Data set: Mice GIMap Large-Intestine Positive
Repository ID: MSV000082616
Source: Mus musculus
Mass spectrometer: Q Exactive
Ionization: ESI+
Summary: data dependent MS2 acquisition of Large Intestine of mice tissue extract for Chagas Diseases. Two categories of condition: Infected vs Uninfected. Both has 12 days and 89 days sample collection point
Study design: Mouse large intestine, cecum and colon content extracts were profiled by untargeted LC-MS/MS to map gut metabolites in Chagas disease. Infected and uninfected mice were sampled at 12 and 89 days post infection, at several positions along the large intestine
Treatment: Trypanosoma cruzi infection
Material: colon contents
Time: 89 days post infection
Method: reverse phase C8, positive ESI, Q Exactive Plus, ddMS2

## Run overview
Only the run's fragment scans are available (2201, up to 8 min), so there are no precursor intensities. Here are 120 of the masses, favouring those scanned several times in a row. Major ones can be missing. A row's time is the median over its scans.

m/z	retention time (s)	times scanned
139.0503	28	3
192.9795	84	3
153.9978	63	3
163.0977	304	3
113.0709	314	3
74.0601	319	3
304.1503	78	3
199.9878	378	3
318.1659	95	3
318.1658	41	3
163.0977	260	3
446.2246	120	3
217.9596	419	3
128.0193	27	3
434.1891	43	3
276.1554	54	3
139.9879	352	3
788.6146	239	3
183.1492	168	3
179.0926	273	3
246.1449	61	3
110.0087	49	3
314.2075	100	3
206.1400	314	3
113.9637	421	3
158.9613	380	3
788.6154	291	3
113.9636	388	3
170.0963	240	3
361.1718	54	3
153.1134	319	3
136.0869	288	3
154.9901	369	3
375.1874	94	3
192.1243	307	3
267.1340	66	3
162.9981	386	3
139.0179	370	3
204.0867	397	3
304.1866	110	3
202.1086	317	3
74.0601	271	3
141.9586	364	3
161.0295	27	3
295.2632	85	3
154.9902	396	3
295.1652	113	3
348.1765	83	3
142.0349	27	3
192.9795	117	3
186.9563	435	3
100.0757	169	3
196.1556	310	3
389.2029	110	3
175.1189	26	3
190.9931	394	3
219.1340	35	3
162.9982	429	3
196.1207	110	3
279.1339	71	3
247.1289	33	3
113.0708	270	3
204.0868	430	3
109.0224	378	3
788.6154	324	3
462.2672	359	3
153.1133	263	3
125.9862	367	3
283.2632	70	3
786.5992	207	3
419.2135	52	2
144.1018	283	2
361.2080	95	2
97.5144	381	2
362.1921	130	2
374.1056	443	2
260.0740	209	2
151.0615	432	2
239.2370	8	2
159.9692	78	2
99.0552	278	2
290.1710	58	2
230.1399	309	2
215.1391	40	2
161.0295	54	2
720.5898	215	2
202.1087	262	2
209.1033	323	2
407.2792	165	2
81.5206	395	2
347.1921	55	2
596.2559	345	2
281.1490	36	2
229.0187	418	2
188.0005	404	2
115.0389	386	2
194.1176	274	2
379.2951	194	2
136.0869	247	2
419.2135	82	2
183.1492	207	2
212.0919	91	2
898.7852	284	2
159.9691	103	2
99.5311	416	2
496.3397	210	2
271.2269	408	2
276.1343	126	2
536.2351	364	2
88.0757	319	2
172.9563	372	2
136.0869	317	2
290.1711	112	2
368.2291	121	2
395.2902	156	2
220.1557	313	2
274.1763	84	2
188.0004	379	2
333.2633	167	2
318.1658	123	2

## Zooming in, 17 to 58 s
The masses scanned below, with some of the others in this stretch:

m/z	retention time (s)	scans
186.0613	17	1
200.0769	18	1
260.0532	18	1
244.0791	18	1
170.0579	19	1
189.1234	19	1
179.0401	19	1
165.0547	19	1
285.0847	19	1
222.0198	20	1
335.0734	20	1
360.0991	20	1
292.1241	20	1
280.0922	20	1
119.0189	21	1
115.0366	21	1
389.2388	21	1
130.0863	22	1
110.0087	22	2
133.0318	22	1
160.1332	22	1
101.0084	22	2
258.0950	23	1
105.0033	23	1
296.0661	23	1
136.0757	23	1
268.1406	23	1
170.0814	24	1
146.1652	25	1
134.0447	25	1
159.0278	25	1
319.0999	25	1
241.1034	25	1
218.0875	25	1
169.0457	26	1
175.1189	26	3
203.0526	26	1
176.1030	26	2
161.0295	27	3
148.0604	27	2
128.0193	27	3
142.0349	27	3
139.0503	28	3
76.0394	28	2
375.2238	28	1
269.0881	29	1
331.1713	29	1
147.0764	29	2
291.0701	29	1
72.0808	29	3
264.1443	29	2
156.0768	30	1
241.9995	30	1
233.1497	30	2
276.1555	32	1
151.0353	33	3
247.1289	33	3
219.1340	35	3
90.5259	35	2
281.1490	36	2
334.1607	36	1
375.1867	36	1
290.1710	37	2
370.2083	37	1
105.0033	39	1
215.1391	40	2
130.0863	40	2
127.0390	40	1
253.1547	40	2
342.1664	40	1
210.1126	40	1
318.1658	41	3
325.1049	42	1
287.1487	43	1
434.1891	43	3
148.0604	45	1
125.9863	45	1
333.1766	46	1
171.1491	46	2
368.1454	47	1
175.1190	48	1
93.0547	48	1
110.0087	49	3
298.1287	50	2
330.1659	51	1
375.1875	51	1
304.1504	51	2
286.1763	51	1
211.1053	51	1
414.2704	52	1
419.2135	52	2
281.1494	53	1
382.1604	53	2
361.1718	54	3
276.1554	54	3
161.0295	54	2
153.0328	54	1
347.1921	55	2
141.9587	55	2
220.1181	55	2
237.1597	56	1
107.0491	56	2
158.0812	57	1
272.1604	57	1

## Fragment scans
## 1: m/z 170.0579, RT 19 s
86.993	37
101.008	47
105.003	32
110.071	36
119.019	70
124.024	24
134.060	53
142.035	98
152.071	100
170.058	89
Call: By mass alone: 110.071 C5H8N3+. Formula: undetermined. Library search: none.

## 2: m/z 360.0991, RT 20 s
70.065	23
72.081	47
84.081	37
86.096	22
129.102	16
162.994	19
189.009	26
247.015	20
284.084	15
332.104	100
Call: Likely metal adduct ion. (p = 0.57)

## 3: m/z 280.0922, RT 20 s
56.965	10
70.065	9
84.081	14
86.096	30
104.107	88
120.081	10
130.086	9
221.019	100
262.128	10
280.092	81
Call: Tentatively Glycero-3-phosphocholine, C[N+](C)(C)CCOP(=O)([O-])OCC(O)CO (C8H20NO6P, [M+Na]+). (p = 0.53). Class: Glycerophospholipids.
Annotated peaks:
- 70.065 C4H8N+
- 84.081 C5H10N+
- 86.096 C5H12N+
- 104.107 C5H14NO+
- 120.081 C8H10N+
- 130.086 C6H12NO2+
- 221.019 C5H11NaO6P+ (C3H9N lost)
- 280.092 C8H20NNaO6P+ (precursor)
Ranked candidates for C8H20NO6P [M+Na]+:
- Glycero-3-phosphocholine, C[N+](C)(C)CCOP(=O)([O-])OCC(O)CO 0.53
- beta-glycerylphosphocholine, C[N+](C)(C)CCOP(=O)([O-])OC(CO)CO 0.05
- not listed 0.42

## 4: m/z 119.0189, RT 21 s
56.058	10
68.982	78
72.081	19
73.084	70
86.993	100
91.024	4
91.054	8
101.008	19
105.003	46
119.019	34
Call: Probably not a sample metabolite as such: magnesium adduct ion, MgC2H7O4+. (p = 0.95)

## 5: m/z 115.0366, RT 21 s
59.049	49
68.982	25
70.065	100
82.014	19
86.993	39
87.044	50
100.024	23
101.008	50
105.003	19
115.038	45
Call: Probably not a sample metabolite as such: magnesium adduct ion, MgC5H8Na+. (p = 0.68)

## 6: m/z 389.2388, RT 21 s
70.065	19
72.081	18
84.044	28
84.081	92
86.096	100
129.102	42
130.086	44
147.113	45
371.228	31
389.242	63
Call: Tentatively glutamylleucyllysine, CC(C)CC(NC(=O)C(N)CCC(=O)O)C(=O)NC(CCCCN)C(=O)O or a related isomer (C17H32N4O6, [M+H]+). (p = 0.52).
Annotated peaks:
- 70.065 C4H8N+
- 72.081 C4H10N+
- 84.044 C4H6NO+
- 84.081 C5H10N+
- 86.096 C5H12N+
- 129.102 C6H13N2O+
- 130.086 C6H12NO2+
- 147.113 C6H15N2O2+
- 371.228 C17H31N4O5+ (H2O lost)
- 389.242 C17H33N4O6+ (precursor)
Ranked candidates for C17H32N4O6 [M+H]+:
- glutamylleucyllysine, CC(C)CC(NC(=O)C(N)CCC(=O)O)C(=O)NC(CCCCN)C(=O)O 0.21
- leucylglutamyllysine, CC(C)CC(N)C(=O)NC(CCC(=O)O)C(=O)NC(CCCCN)C(=O)O 0.09
- glutamylisoleucyllysine, CCC(C)C(NC(=O)C(N)CCC(=O)O)C(=O)NC(CCCCN)C(=O)O 0.06
- IEK, CCC(C)C(N)C(=O)NC(CCC(=O)O)C(=O)NC(CCCCN)C(=O)O 0.04
- not listed 0.60

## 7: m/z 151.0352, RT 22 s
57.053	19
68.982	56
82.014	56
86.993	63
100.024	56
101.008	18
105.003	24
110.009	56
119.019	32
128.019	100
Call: Probably not a sample metabolite as such: magnesium adduct ion, MgC5H7N2O2+. (p = 0.51)

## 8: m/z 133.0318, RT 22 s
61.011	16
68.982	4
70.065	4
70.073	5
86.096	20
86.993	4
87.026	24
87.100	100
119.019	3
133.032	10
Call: Neutral losses: CH2O2 to 87.026. Formula: undetermined. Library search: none.

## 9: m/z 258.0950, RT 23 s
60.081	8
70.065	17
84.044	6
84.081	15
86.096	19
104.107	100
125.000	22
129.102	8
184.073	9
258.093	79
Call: By mass alone: 104.107 C5H14NO+, 86.096 C5H12N+, 84.081 C5H10N+, 84.044 C4H6NO+, 70.065 C4H8N+, 60.081 C3H10N+. Ranked ion formulas (unconfirmed): C15H16NOS+ 0.15; C9H17NNaO6+ 0.13. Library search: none.

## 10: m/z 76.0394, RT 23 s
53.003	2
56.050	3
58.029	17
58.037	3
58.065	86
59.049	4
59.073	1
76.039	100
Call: Likely formula C2H5NO2 ([M+H]+, ion C2H6NO2+).

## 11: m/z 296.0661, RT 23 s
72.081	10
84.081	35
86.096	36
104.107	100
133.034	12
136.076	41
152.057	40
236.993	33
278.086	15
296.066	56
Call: Elutes with scan 3, and together they fit one molecule, C8H20NO6P, as [M+Na]+ there and [M+K]+ here. Tentatively Glycero-3-phosphocholine, C[N+](C)(C)CCOP(=O)([O-])OCC(O)CO (C8H20NO6P, [M+K]+). (p = 0.68).
Annotated peaks:
- 72.081 C4H10N+
- 84.081 C5H10N+
- 86.096 C5H12N+
- 104.107 C5H14NO+
- 136.076 C8H10NO+
- 236.993 C5H11KO6P+ (C3H9N lost)
- 296.066 C8H20KNO6P+ (precursor)
Ranked candidates for C8H20NO6P [M+K]+:
- Glycero-3-phosphocholine, C[N+](C)(C)CCOP(=O)([O-])OCC(O)CO 0.68
- not listed 0.32

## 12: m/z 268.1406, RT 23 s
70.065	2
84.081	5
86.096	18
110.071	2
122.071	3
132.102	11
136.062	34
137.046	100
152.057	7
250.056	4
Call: Likely formula C11H17N5O3 ([M+H]+, ion C11H18N5O3+). (p = 0.89).
Annotated peaks:
- 84.081 C5H10N+
- 86.096 C5H12N+
- 132.102 C6H14NO2+
- 136.062 C5H6N5+
- 137.046 C5H5N4O+
- 152.057 C5H6N5O+

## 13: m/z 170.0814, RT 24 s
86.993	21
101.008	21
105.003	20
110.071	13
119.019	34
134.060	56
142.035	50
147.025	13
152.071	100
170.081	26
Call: Likely formula C8H11NO3 ([M+H]+, ion C8H12NO3+).

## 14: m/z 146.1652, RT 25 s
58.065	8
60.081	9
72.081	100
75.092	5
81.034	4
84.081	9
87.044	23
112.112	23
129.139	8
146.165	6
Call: Likely spermidine, NCCCCNCCCN (C7H19N3, [M+H]+). (p = 0.88). Class: Organonitrogen compounds.
Annotated peaks:
- 58.065 C3H8N+ (C4H12N2 lost)
- 60.081 C3H10N+ (C4H10N2 lost)
- 72.081 C4H10N+ from *CCCCN
- 75.092 C3H11N2+ (C4H9N lost)
- 129.139 C7H17N2+ (NH3 lost)
- 146.165 C7H20N3+ (precursor)
Ranked candidates for C7H19N3 [M+H]+:
- spermidine, NCCCCNCCCN 0.88
- not listed 0.12

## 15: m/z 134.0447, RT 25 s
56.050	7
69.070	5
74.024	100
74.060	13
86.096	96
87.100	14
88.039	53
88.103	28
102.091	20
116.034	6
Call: Likely Aspartic acid, NC(CC(=O)O)C(=O)O (C4H7NO4, [M+H]+). (p = 0.87).
Annotated peaks:
- 56.050 C3H6N+ (CH2O4 lost)
- 74.024 C2H4NO2+ (C2H4O2 lost)
- 88.039 C3H6NO2+ (CH2O2 lost)
- 116.034 C4H6NO3+ (H2O lost)
Ranked candidates for C4H7NO4 [M+H]+:
- Aspartic acid, NC(CC(=O)O)C(=O)O 0.87
- not listed 0.13

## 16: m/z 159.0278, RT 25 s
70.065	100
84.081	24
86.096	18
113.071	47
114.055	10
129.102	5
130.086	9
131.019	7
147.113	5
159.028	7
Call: Formula: undetermined. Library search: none.

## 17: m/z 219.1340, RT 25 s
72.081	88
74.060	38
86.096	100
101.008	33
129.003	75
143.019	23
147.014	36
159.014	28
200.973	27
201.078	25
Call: Likely formula C9H18N2O4 ([M+H]+, ion C9H19N2O4+).

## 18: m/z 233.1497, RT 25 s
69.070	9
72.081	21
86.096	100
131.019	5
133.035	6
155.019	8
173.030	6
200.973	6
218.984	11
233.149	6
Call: Likely formula C10H20N2O4 ([M+H]+, ion C10H21N2O4+). (p = 0.86). Class: Carboxylic acids and derivatives.
Annotated peaks:
- 69.070 C5H9+
- 72.081 C4H10N+
- 86.096 C5H12N+
- 233.149 C10H21N2O4+ (precursor)
Ranked candidates for C10H20N2O4 [M+H]+:
- Ile-Thr, CCC(C)C(N)C(=O)NC(C(=O)O)C(C)O 0.15
- not listed 0.85

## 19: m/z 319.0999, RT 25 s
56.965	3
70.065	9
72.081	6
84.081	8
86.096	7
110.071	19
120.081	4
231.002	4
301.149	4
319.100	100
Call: By mass alone: 110.071 C5H8N3+, 86.096 C5H12N+, 84.081 C5H10N+, 72.081 C4H10N+, 70.065 C4H8N+. Formula: undetermined. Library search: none.

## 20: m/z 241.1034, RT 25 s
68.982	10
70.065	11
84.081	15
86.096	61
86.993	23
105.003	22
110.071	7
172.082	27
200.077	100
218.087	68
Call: By mass alone: 110.071 C5H8N3+. Formula: undetermined. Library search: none.

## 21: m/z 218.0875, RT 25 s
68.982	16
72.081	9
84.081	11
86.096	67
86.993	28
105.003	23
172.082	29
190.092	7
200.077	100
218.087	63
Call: Neutral losses: H2O to 200.077, CH2O2 to 172.082. Formula: undetermined. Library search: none.

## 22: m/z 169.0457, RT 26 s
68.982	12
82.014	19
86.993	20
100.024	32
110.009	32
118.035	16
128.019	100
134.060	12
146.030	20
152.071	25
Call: Probably not a sample metabolite as such: magnesium adduct ion, MgC5H9N2O3+. A better scan would help confirm this. (p = 0.91)

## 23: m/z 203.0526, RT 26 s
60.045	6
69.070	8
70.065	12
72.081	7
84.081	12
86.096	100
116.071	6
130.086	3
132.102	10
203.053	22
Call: By mass alone: 60.045 C2H6NO+. Formula: undetermined. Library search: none.

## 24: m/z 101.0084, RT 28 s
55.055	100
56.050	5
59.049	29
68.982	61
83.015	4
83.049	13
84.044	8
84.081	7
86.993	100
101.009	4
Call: Probably not a sample metabolite as such: magnesium adduct ion, MgC2H5O3+. (p = 0.97)

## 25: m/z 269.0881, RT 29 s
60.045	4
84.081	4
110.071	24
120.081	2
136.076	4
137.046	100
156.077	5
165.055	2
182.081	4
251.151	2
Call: Likely Inosine, O=c1nc[nH]c2c1ncn2C1OC(CO)C(O)C1O (C10H12N4O5, [M+H]+). (p = 0.78).
Annotated peaks:
- 60.045 C2H6NO+
- 84.081 C5H10N+
- 110.071 C5H8N3+
- 136.076 C8H10NO+
- 137.046 C5H5N4O+ from *n1cnc2c(=O)nc[nH]c21
- 156.077 C6H10N3O2+
- 182.081 C9H12NO3+ (CHN3O2 lost)
Ranked candidates for C10H12N4O5 [M+H]+:
- Inosine, O=c1nc[nH]c2c1ncn2C1OC(CO)C(O)C1O 0.78
- Allopurinol riboside, OCC1OC(n2ncc3c(O)ncnc32)C(O)C1O 0.04
- not listed 0.18

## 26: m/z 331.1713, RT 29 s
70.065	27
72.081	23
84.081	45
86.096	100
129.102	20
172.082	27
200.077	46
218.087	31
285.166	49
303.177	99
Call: Neutral losses: CO to 303.177, CH2O2 to 285.166. By mass alone: 129.102 C6H13N2O+, 86.096 C5H12N+, 84.081 C5H10N+, 72.081 C4H10N+, 70.065 C4H8N+. Formula: undetermined. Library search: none.

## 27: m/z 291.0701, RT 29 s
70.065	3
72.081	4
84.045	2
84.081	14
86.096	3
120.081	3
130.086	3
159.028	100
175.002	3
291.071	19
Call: Appears at about the same time as scan 25, and the two masses fit one molecule, C10H12N4O5, as [M+H]+ there and [M+Na]+ here. Likely Inosine, O=c1nc[nH]c2c1ncn2C1OC(CO)C(O)C1O (C10H12N4O5, [M+Na]+). (p = 0.73). Class: Purine nucleosides.
Annotated peaks:
- 84.081 C5H10N+
- 159.028 C5H4N4NaO+
- 291.071 C10H12N4NaO5+ (precursor)
Ranked candidates for C10H12N4O5 [M+Na]+:
- Inosine, O=c1nc[nH]c2c1ncn2C1OC(CO)C(O)C1O 0.73
- Allopurinol riboside, OCC1OC(n2ncc3c(O)ncnc32)C(O)C1O 0.06
- not listed 0.21

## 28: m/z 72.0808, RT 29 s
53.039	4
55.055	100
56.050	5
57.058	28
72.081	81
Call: Ion formula C4H10N+; adduct and structure open. May be an in-source fragment. (p = 1.00).
Annotated peaks:
- 55.055 C4H7+ (NH3 lost)
- 56.050 C3H6N+ (CH4 lost)
- 72.081 C4H10N+ (precursor)

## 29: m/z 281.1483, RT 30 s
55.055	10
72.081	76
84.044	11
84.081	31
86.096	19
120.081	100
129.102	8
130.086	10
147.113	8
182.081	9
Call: Tentatively Val-Tyr, CC(C)C(N)C(=O)NC(Cc1ccc(O)cc1)C(=O)O or a related isomer (C14H20N2O4, [M+H]+). (p = 0.53).
Annotated peaks:
- 55.055 C4H7+
- 72.081 C4H10N+
- 84.044 C4H6NO+
- 84.081 C5H10N+
- 86.096 C5H12N+
- 120.081 C8H10N+
- 129.102 C6H13N2O+
- 130.086 C6H12NO2+
- 147.113 C6H15N2O2+
- 182.081 C9H12NO3+ (C5H9NO lost)

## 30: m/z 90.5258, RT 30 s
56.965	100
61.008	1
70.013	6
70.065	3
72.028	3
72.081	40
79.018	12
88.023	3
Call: Formula: undetermined. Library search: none.

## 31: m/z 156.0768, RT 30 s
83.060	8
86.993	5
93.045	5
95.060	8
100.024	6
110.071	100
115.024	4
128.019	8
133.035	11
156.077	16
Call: Tentatively histidine, NC(Cc1c[nH]cn1)C(=O)O (C6H9N3O2, [M+H]+). A better scan would help confirm this. (p = 0.58).
Annotated peaks:
- 83.060 C4H7N2+ (C2H3NO2 lost)
- 93.045 C5H5N2+ (CH5NO2 lost)
- 95.060 C5H7N2+ (CH3NO2 lost)
- 110.071 C5H8N3+ (CH2O2 lost)
- 156.077 C6H10N3O2+ (precursor)
Ranked candidates for C6H9N3O2 [M+H]+:
- histidine, NC(Cc1c[nH]cn1)C(=O)O 0.58
- not listed 0.42

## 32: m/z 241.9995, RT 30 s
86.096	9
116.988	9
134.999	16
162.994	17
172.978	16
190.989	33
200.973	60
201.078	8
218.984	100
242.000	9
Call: Formula: undetermined. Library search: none.

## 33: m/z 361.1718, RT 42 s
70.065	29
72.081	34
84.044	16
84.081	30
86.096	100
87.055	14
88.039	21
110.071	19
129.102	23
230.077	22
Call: Tentatively Asn-Asp-Ile, CCC(C)C(NC(=O)C(CC(=O)O)NC(=O)C(N)CC(N)=O)C(=O)O or a related isomer (C14H24N4O7, [M+H]+). (p = 0.51).
Annotated peaks:
- 70.065 C4H8N+
- 72.081 C4H10N+
- 84.044 C4H6NO+
- 84.081 C5H10N+
- 86.096 C5H12N+
- 87.055 C3H7N2O+
- 88.039 C3H6NO2+
- 110.071 C5H8N3+
- 129.102 C6H13N2O+
- 230.077 C8H12N3O5+
Ranked candidates for C14H24N4O7 [M+H]+:
- Asn-Asp-Ile, CCC(C)C(NC(=O)C(CC(=O)O)NC(=O)C(N)CC(N)=O)C(=O)O 0.23
- Asn-Asp-Leu, CC(C)CC(NC(=O)C(CC(=O)O)NC(=O)C(N)CC(N)=O)C(=O)O 0.06
- not listed 0.71

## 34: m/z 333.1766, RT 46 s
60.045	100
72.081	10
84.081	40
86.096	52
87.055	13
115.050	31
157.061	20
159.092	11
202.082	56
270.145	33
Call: Tentatively Ser-Asn-Ile, CCC(C)C(NC(=O)C(CC(N)=O)NC(=O)C(N)CO)C(=O)O or a related isomer (C13H24N4O6, [M+H]+). (p = 0.51).
Annotated peaks:
- 60.045 C2H6NO+
- 72.081 C4H10N+
- 84.081 C5H10N+
- 86.096 C5H12N+
- 87.055 C3H7N2O+
- 115.050 C4H7N2O2+
- 157.061 C6H9N2O3+
- 159.092 C10H11N2+
- 202.082 C7H12N3O4+
- 270.145 C12H20N3O4+ (CH5NO2 lost)
Ranked candidates for C13H24N4O6 [M+H]+:
- Ser-Asn-Ile, CCC(C)C(NC(=O)C(CC(N)=O)NC(=O)C(N)CO)C(=O)O 0.17
- Ser-Asn-Leu, CC(C)CC(NC(=O)C(CC(N)=O)NC(=O)C(N)CO)C(=O)O 0.04
- not listed 0.79

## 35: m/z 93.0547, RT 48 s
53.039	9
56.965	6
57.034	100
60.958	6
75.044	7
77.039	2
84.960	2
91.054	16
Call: Tentatively Glycerol, OCC(O)CO (C3H8O3, [M+H]+). (p = 0.57).
Annotated peaks:
- 57.034 C3H5O+ (2 H2O lost)
- 75.044 C3H7O2+ (H2O lost)
Ranked candidates for C3H8O3 [M+H]+:
- Glycerol, OCC(O)CO 0.57
- not listed 0.43

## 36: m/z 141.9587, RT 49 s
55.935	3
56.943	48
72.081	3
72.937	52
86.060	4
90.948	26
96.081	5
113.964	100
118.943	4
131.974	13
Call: Likely inorganic or metal-containing ion. (p = 0.80)

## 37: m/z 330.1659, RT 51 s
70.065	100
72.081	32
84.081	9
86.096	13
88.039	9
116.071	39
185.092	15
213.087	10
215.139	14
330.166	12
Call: [M+H]+ of C14H23N3O6; probably Val-Asp-Pro, CC(C)C(N)C(=O)NC(CC(=O)O)C(=O)N1CCCC1C(=O)O or a near isomer. (p = 0.76).
Annotated peaks:
- 70.065 C4H8N+
- 72.081 C4H10N+
- 84.081 C5H10N+
- 86.096 C5H12N+
- 88.039 C3H6NO2+
- 116.071 C5H10NO2+
- 185.092 C8H13N2O3+
- 213.087 C9H13N2O4+
- 215.139 C10H19N2O3+
- 330.166 C14H24N3O6+ (precursor)

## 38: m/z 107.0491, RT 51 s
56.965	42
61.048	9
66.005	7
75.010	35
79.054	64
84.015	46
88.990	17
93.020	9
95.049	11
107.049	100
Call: Ion formula C7H7O+; adduct and structure open.

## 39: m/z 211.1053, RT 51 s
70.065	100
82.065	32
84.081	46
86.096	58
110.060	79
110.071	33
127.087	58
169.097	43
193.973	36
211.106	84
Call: Likely formula C8H16N2O3 ([M+Na]+, ion C8H16N2NaO3+). This ion alone may not settle the call. (p = 0.90).
Annotated peaks:
- 70.065 C4H8N+
- 82.065 C5H8N+
- 84.081 C5H10N+
- 86.096 C5H12N+
- 110.060 C6H8NO+
- 127.087 C6H11N2O+ (C2H5NaO2 lost)
- 169.097 C8H13N2O2+
- 211.106 C8H16N2NaO3+ (precursor)

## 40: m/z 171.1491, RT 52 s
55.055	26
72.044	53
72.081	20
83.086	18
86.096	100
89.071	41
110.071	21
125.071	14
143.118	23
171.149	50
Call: Likely formula C9H18N2O ([M+H]+, ion C9H19N2O+). (p = 0.86).
Annotated peaks:
- 55.055 C4H7+
- 72.044 C3H6NO+ (C6H13N lost)
- 72.081 C4H10N+ (C5H9NO lost)
- 83.086 C6H11+ (C3H8N2O lost)
- 86.096 C5H12N+ (C4H7NO lost)
- 89.071 C3H9N2O+ (C6H10 lost)
- 143.118 C7H15N2O+ (C2H4 lost)
- 171.149 C9H19N2O+ (precursor)
Ranked candidates for C9H18N2O [M+H]+:
- 3-Cyclohexyl-1,1-dimethylurea, CN(C)C(=O)NC1CCCCC1 0.14
- [(E)-hex-2-enyl] N,N-dimethylcarbamimidate, CCCC=CCOC(=N)N(C)C 0.04
- not listed 0.82

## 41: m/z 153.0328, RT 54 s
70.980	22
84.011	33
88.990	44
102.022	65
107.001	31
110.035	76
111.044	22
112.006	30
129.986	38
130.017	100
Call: Probably not a sample metabolite as such: magnesium adduct ion, MgC5H9N2S+. (p = 0.64)

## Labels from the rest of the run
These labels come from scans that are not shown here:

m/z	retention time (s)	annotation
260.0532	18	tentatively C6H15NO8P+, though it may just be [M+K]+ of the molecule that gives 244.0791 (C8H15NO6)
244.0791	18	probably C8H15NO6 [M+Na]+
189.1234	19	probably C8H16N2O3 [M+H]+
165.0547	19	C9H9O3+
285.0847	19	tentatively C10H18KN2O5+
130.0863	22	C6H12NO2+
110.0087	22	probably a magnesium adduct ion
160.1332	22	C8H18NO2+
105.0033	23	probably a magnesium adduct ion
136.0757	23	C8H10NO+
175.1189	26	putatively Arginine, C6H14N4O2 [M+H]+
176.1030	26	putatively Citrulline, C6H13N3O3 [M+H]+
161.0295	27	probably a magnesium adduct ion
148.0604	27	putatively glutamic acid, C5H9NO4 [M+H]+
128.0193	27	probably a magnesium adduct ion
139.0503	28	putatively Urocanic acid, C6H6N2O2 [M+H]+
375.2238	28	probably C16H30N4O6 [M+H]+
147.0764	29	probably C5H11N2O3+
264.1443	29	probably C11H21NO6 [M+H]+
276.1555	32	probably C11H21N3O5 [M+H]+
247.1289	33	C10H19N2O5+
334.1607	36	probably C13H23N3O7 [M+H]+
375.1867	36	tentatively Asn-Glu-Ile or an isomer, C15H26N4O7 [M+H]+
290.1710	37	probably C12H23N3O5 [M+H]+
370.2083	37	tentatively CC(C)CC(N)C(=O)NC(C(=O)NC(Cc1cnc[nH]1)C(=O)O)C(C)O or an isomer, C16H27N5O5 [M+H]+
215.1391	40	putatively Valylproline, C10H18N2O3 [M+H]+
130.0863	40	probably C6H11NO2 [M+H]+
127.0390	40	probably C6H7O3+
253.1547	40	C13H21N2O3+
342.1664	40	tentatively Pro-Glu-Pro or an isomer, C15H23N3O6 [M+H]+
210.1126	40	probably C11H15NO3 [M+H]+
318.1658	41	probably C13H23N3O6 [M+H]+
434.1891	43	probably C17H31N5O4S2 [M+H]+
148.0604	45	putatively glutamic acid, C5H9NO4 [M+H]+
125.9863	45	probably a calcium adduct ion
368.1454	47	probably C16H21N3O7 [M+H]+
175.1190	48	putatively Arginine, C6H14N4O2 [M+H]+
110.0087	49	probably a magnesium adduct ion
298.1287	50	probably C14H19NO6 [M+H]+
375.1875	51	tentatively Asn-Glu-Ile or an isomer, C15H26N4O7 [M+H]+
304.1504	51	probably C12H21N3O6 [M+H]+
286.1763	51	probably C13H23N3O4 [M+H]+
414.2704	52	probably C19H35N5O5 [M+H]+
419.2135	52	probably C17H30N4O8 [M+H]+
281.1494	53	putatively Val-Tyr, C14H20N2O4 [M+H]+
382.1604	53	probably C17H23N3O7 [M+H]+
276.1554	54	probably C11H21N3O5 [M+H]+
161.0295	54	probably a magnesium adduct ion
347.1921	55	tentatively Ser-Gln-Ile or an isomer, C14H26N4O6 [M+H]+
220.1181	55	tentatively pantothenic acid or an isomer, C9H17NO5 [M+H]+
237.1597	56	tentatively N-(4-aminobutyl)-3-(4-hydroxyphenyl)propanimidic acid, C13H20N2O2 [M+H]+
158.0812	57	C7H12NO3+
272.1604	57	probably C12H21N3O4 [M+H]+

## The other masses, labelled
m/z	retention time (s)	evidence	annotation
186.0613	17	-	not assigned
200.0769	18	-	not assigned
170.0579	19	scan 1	not assigned
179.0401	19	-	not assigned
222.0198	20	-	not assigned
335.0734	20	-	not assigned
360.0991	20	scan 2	probably a metal adduct ion
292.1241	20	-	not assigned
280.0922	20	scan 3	tentatively Glycero-3-phosphocholine, C8H20NO6P [M+Na]+
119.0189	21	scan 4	probably a magnesium adduct ion
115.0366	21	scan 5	probably a magnesium adduct ion
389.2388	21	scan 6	tentatively glutamylleucyllysine or an isomer, C17H32N4O6 [M+H]+
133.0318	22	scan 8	not assigned
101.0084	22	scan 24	probably a magnesium adduct ion
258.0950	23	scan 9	not assigned
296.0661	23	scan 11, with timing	probably [M+K]+ of the molecule that gives 280.0922 (tentatively Glycero-3-phosphocholine)
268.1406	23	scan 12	probably C11H17N5O3 [M+H]+
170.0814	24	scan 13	probably C8H11NO3 [M+H]+
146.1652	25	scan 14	likely spermidine, C7H19N3 [M+H]+
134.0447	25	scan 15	likely Aspartic acid, C4H7NO4 [M+H]+
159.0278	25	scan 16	not assigned
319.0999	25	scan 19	not assigned
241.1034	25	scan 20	not assigned
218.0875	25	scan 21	not assigned
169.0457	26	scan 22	probably a magnesium adduct ion
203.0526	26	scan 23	not assigned
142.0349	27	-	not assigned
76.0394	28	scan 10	probably C2H5NO2 [M+H]+
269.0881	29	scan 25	likely Inosine, C10H12N4O5 [M+H]+
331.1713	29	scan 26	not assigned
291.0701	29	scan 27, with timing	probably [M+Na]+ of the molecule that gives 269.0881 (likely Inosine)
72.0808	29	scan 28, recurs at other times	C4H10N+ (perhaps background, or a peak's tail)
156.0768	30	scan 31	tentatively histidine, C6H9N3O2 [M+H]+
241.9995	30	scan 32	not assigned
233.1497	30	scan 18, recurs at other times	probably C10H20N2O4 [M+H]+ (perhaps background, or a peak's tail)
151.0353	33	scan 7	probably a magnesium adduct ion
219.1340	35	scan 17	probably C9H18N2O4 [M+H]+
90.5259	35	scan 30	not assigned
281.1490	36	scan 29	tentatively Val-Tyr or an isomer, C14H20N2O4 [M+H]+
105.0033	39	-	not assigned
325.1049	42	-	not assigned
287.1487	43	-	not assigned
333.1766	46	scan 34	tentatively Ser-Asn-Ile or an isomer, C13H24N4O6 [M+H]+
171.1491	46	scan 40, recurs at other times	probably C9H18N2O [M+H]+ (perhaps background, or a peak's tail)
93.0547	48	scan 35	tentatively Glycerol, C3H8O3 [M+H]+
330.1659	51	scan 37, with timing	likely Val-Asp-Pro or an isomer, C14H23N3O6 [M+H]+, though it may just be [M+H-NH3]+ of the molecule that gives 347.1921 (tentatively Ser-Gln-Ile or an isomer)
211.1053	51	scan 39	probably C8H16N2O3 [M+Na]+
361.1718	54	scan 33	tentatively Asn-Asp-Ile or an isomer, C14H24N4O7 [M+H]+
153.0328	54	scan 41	probably a magnesium adduct ion
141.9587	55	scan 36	probably an inorganic or metal-containing ion
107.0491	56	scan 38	probably C7H7O+

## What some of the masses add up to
- At 20 s, 2 masses probably come from one molecule, tentatively Glycero-3-phosphocholine (C8H20NO6P): 280.0922 [M+Na]+ and 296.0661 [M+K]+.
- At 29 s, 2 masses probably come from one molecule, likely Inosine (C10H12N4O5): 269.0881 [M+H]+ and 291.0701 [M+Na]+.